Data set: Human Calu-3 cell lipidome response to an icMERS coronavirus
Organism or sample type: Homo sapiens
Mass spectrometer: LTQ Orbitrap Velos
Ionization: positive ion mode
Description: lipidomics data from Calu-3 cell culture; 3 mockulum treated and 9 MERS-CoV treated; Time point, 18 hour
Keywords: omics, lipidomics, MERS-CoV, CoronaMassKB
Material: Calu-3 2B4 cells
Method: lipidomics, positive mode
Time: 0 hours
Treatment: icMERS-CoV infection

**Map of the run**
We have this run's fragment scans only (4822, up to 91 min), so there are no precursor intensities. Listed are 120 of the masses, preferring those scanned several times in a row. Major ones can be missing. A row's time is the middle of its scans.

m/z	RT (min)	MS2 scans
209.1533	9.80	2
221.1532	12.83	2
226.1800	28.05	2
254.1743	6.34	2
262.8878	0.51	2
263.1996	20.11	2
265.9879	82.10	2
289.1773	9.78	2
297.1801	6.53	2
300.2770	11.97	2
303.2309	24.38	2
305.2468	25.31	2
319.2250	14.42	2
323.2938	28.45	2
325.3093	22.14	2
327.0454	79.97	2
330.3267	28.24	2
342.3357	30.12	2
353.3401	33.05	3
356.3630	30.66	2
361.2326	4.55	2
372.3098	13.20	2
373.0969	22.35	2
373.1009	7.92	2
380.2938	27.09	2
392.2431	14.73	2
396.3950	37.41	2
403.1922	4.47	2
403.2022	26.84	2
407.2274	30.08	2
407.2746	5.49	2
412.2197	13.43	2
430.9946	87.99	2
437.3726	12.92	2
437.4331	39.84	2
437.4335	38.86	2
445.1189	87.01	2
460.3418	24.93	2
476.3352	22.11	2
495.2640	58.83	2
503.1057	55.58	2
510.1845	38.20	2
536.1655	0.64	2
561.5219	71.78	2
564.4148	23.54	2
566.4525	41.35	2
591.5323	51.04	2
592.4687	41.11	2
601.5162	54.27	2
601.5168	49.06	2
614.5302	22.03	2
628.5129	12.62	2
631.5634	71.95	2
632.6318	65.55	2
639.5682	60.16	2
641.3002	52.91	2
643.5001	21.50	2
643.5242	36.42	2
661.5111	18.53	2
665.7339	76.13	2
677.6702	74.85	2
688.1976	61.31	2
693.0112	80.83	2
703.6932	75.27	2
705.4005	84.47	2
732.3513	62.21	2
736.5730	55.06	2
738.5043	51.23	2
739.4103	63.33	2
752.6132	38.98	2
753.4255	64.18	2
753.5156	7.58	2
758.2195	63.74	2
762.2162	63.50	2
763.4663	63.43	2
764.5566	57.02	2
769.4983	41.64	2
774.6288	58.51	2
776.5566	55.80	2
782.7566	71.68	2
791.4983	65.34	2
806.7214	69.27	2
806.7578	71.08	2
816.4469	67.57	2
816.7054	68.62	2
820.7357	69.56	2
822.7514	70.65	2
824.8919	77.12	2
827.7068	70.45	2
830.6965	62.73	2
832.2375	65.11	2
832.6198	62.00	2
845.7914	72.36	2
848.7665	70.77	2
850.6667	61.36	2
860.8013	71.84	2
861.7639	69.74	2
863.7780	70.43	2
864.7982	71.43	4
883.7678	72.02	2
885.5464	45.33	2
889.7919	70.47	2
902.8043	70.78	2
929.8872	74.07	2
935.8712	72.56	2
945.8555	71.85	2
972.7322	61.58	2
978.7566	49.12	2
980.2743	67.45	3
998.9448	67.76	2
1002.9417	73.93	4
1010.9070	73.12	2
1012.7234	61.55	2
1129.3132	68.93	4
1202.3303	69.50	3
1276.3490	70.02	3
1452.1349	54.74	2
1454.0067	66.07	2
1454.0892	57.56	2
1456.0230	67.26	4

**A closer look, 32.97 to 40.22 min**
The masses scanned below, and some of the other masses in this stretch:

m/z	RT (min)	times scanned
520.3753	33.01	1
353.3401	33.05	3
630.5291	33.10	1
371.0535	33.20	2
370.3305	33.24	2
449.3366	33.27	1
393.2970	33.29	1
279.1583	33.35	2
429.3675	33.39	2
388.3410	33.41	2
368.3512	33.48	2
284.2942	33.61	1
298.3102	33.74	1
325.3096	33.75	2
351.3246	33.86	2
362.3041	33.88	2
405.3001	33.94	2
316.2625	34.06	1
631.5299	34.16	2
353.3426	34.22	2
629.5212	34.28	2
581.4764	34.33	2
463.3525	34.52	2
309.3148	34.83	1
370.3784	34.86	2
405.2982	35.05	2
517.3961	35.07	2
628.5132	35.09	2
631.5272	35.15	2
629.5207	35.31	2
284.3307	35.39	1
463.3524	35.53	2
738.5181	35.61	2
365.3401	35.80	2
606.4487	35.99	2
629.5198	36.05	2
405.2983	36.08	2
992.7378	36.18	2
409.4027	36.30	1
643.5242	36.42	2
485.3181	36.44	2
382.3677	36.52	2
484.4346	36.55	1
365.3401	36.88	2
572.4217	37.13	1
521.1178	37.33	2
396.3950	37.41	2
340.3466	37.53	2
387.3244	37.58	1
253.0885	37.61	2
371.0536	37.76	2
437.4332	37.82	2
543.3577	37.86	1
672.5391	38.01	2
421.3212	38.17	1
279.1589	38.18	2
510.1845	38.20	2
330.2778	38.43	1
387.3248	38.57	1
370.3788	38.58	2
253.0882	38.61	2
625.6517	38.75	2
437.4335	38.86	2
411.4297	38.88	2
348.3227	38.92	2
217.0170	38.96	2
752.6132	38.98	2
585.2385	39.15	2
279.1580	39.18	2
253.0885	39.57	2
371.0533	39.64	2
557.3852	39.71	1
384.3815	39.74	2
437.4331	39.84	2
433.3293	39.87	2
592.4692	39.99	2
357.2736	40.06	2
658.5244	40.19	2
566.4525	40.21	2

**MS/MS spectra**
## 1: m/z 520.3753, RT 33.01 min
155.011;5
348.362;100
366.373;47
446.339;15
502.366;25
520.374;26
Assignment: Likely the lipid LPC O-19:2 (C27H54NO6P, [M+H]+).
Annotated peaks:
  m/z 520.374 C27H55NO6P+ (precursor)
  m/z 502.366 C27H53NO5P+ (H2O lost)
  m/z 446.339 C24H49NO4P+ (C3H6O2 lost)
  m/z 366.373 C24H48NO+
  m/z 348.362 C24H46N+
  m/z 155.011 C3H8O5P+

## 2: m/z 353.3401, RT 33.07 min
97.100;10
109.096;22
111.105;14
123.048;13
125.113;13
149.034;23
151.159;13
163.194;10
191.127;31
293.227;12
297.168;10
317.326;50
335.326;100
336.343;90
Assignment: Ion formula C23H45O2+; adduct and structure open. This scan alone may not settle the call. Much of the strong signal is not assigned to this ion.

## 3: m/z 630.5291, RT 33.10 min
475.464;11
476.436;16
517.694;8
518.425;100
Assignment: Likely inorganic or metal-containing ion. This scan alone may not settle the call.

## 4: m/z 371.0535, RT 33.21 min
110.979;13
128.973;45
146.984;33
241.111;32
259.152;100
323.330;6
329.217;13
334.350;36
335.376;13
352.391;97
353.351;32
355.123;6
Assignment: Likely metal adduct ion. This scan alone may not settle the call.

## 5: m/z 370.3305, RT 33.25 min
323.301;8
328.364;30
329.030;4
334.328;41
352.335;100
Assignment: Ion formula C22H44NO3+; adduct and structure open. This scan alone may not settle the call. Much of the strong signal is not assigned to this ion.

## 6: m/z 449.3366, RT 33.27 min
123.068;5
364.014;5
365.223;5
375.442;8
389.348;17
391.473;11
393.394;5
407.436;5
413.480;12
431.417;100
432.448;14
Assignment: Best ion formula, uncertain: C26H45N2O4+. This scan alone may not settle the call. Much of the strong signal is not assigned to this ion.

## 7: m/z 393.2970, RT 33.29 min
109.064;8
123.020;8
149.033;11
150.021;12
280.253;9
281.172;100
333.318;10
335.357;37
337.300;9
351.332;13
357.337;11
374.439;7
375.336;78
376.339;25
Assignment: Best ion formula, uncertain: C22H42NaO4+. This ion alone may not settle the call.

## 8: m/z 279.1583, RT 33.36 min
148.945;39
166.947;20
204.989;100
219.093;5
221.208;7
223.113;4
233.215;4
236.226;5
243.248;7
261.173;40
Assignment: Ion formula C16H23O4+; adduct and structure open. This scan alone may not settle the call. Much of the strong signal is not assigned to this ion.

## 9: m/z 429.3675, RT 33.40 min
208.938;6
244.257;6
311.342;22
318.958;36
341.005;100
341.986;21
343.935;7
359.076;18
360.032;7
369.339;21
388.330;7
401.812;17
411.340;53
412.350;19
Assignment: Likely siloxane background ion. This scan alone may not settle the call.

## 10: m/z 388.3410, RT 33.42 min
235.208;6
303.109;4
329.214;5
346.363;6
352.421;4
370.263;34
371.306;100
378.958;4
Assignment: Best ion formula, uncertain: C22H46NO4+. This scan alone may not settle the call.

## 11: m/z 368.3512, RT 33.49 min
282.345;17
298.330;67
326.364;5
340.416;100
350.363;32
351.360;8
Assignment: Ion formula C23H46NO2+; adduct and structure open. This scan alone may not settle the call. Much of the strong signal is not assigned to this ion.

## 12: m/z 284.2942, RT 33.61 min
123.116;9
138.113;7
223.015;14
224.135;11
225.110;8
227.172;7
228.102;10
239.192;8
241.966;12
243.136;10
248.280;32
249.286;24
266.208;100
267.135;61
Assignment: Best ion formula, uncertain: C18H38NO+. Much of the strong signal is not assigned to this ion.

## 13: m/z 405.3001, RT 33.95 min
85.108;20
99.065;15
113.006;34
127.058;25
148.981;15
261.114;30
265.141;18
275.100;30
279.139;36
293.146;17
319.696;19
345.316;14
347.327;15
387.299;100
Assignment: Best ion formula, uncertain: C25H41O4+. This scan alone may not settle the call. Much of the strong signal is not assigned to this ion.

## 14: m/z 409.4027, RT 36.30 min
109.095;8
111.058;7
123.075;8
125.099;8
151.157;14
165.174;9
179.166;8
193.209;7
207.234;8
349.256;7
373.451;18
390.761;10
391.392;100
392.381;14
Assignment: Best ion formula, uncertain: C27H53O2+.
Annotated peaks:
  m/z 391.392 C27H51O+ (H2O lost)

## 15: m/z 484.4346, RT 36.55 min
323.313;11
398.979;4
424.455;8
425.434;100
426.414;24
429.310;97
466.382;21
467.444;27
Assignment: Best ion formula, uncertain: C29H58NO4+.

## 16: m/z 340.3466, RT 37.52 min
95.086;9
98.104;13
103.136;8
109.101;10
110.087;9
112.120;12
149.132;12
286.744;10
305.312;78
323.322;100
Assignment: Mass differences fit NH3 to 323.322, H2O + NH3 to 305.312. Fragments with one fitting formula: 109.101 C8H13+, 95.086 C7H11+.

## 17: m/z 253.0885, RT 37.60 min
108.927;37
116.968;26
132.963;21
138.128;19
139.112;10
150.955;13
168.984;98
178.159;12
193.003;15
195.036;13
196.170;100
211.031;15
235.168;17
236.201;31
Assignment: Fragments with one fitting formula: 139.112 C9H15O+.

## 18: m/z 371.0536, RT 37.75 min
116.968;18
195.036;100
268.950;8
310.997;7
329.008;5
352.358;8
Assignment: Likely metal adduct ion.

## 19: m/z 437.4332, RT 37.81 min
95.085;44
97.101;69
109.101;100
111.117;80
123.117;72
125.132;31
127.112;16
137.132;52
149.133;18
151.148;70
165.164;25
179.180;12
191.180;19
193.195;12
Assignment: C29H57O2+; most likely C29H56O2 as [M+H]+. No structure assigned.
Annotated peaks:
  m/z 193.195 C14H25+
  m/z 191.180 C14H23+
  m/z 179.180 C13H23+
  m/z 165.164 C12H21+
  m/z 151.148 C11H19+
  m/z 149.133 C11H17+
  m/z 137.132 C10H17+
  m/z 127.112 C8H15O+
  m/z 125.132 C9H17+
  m/z 123.117 C9H15+
  m/z 111.117 C8H15+
  m/z 109.101 C8H13+
  m/z 97.101 C7H13+
  m/z 95.085 C7H11+

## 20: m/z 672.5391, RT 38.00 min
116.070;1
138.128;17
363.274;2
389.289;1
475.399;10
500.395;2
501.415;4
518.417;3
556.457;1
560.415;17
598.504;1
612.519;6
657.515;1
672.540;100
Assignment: Mass differences fit C2H4O2 to 612.519. Formula candidates: C38H74NO8+, score 0.85. The first would be C38H73NO8 as [M+H]+. If C38H74NO8+: fragments: 612.519 C36H70NO6+, 598.504 C35H68NO6+, 560.415 C30H58NO8+, 556.457 C32H62NO6+, 501.415 C29H57O6+, 500.395 C28H54NO6+, 475.399 C27H55O6+, 389.289 C21H41O6+, 363.274 C19H39O6+, 138.128 C9H16N+, 116.070 C5H10NO2+.

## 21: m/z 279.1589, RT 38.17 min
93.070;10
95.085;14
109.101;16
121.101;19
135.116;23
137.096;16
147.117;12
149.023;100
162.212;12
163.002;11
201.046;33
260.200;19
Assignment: C16H23O4+; most likely C16H22O4 as [M+H]+. No structure assigned. Likely class: Benzene and substituted derivatives.
Annotated peaks:
  m/z 149.023 C8H5O3+
  m/z 147.117 C11H15+
  m/z 137.096 C9H13O+
  m/z 135.116 C10H15+
  m/z 121.101 C9H13+
  m/z 109.101 C8H13+
  m/z 95.085 C7H11+
  m/z 93.070 C7H9+
Ranked candidates for C16H22O4 [M+H]+:
  Dibutyl phthalate, CCCCOC(=O)c1ccccc1C(=O)OCCCC, p=0.13
  Diisobutyl phthalate, CC(C)COC(=O)c1ccccc1C(=O)OCC(C)C, p=0.04
  not listed, p=0.83

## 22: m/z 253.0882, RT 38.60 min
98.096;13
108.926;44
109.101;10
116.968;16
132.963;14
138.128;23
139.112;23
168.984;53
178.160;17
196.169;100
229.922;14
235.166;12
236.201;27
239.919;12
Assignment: Fragments with one fitting formula: 109.101 C8H13+.

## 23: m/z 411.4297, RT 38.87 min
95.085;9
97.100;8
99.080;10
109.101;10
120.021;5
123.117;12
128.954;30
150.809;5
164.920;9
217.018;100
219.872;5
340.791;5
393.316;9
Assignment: Fragments with one fitting formula: 123.117 C9H15+, 109.101 C8H13+, 99.080 C6H11O+, 95.085 C7H11+.

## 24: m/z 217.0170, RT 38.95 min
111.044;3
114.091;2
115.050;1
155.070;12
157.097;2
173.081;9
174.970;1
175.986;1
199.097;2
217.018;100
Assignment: Fragments with one fitting formula: 111.044 C6H7O2+.

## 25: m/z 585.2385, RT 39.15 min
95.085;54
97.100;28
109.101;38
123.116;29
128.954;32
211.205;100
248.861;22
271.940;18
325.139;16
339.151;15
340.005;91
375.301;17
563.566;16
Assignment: Fragments with one fitting formula: 123.116 C9H15+, 109.101 C8H13+, 95.085 C7H11+.

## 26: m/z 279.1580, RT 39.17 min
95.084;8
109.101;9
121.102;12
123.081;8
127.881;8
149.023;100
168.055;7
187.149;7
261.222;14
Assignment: C16H23O4+; most likely C16H22O4 as [M+H]+. No structure assigned. Likely class: Benzene and substituted derivatives.
Annotated peaks:
  m/z 187.149 C14H19+ (C2H4O4 lost)
  m/z 149.023 C8H5O3+
  m/z 123.081 C8H11O+
  m/z 121.102 C9H13+
  m/z 109.101 C8H13+

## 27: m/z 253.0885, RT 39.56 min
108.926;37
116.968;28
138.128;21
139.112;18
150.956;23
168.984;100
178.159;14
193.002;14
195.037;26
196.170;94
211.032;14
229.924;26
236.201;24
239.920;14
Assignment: Fragments with one fitting formula: 139.112 C9H15O+.

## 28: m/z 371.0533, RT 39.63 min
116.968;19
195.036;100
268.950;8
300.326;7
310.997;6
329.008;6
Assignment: Likely metal adduct ion.

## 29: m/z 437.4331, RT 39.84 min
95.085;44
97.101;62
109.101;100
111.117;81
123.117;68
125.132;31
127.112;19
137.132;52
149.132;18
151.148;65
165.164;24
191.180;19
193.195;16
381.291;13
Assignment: C29H57O2+; most likely C29H56O2 as [M+H]+. No structure assigned.
Annotated peaks:
  m/z 193.195 C14H25+
  m/z 191.180 C14H23+
  m/z 165.164 C12H21+
  m/z 151.148 C11H19+
  m/z 149.132 C11H17+
  m/z 137.132 C10H17+
  m/z 127.112 C8H15O+
  m/z 125.132 C9H17+
  m/z 123.117 C9H15+
  m/z 111.117 C8H15+
  m/z 109.101 C8H13+
  m/z 97.101 C7H13+
  m/z 95.085 C7H11+

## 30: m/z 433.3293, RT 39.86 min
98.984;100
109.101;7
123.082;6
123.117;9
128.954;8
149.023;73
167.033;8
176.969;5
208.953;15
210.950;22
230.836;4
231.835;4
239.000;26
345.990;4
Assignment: Best ion formula, uncertain: C27H45O4+.

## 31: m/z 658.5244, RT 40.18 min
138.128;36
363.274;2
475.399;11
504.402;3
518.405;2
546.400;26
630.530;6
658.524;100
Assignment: Mass differences fit CO to 630.530. Fragments with one fitting formula: 138.128 C9H16N+. Formula candidates: C37H72NO8+, score 0.47.

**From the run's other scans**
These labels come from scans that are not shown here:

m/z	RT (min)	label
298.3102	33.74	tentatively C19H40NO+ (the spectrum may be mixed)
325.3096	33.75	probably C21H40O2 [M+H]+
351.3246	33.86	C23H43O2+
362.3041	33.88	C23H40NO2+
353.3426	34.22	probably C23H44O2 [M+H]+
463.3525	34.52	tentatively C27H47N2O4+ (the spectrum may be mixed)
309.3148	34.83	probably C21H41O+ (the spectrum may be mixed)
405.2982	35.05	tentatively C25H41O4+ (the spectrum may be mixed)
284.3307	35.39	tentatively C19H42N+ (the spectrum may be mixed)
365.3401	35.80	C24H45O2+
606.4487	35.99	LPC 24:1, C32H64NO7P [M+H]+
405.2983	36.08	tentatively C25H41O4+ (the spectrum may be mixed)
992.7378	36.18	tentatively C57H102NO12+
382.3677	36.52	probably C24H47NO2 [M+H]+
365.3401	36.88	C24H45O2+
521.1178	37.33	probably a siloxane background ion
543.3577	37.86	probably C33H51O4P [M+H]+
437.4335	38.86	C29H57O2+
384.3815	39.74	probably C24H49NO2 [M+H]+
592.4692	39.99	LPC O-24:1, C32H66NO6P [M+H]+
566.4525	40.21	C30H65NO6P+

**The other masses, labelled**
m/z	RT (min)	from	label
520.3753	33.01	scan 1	likely LPC O-19:2, C27H54NO6P [M+H]+
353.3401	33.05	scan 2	probably C23H45O2+ (the spectrum may be mixed)
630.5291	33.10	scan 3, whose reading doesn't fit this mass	unknown
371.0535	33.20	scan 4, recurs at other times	probably a metal adduct ion (perhaps background, or a peak's tail)
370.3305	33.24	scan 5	probably C22H44NO3+ (the spectrum may be mixed)
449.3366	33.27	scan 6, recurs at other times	tentatively C26H45N2O4+ (the spectrum may be mixed) (perhaps background, or a peak's tail)
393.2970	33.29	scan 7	tentatively C22H42NaO4+
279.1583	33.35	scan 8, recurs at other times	probably C16H23O4+ (the spectrum may be mixed) (perhaps background, or a peak's tail)
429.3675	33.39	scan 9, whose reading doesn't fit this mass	unknown
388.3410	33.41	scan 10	tentatively C22H46NO4+
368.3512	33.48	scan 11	probably C23H46NO2+ (the spectrum may be mixed)
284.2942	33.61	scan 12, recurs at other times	tentatively C18H38NO+ (the spectrum may be mixed) (perhaps background, or a peak's tail)
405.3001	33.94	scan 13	tentatively C25H41O4+ (the spectrum may be mixed)
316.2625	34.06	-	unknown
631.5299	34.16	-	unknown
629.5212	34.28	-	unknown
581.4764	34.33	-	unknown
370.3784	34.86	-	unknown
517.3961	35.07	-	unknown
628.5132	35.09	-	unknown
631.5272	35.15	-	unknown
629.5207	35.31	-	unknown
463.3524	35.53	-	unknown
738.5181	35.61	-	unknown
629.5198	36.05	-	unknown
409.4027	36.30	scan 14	tentatively C27H53O2+
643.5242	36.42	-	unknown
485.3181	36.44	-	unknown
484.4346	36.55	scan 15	tentatively C29H58NO4+
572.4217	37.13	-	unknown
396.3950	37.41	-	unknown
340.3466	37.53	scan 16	unknown
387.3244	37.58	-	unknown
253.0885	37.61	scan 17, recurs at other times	unknown (perhaps background, or a peak's tail)
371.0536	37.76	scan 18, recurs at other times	probably a metal adduct ion (perhaps background, or a peak's tail)
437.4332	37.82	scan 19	probably C29H56O2 [M+H]+
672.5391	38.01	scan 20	unknown
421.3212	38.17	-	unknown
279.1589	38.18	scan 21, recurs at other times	probably C16H22O4 [M+H]+ (perhaps background, or a peak's tail)
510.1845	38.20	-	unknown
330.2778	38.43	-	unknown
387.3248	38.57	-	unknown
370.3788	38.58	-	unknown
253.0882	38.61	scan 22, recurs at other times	unknown (perhaps background, or a peak's tail)
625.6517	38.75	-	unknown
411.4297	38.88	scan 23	unknown
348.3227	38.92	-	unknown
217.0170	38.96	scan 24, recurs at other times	unknown (perhaps background, or a peak's tail)
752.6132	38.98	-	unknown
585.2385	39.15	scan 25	unknown
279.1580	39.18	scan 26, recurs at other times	probably C16H22O4 [M+H]+ (perhaps background, or a peak's tail)
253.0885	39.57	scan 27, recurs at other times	unknown (perhaps background, or a peak's tail)
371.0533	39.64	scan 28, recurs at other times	probably a metal adduct ion (perhaps background, or a peak's tail)
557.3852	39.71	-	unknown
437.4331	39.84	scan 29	probably C29H56O2 [M+H]+
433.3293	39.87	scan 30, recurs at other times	tentatively C27H45O4+ (perhaps background, or a peak's tail)
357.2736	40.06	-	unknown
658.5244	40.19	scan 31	unknown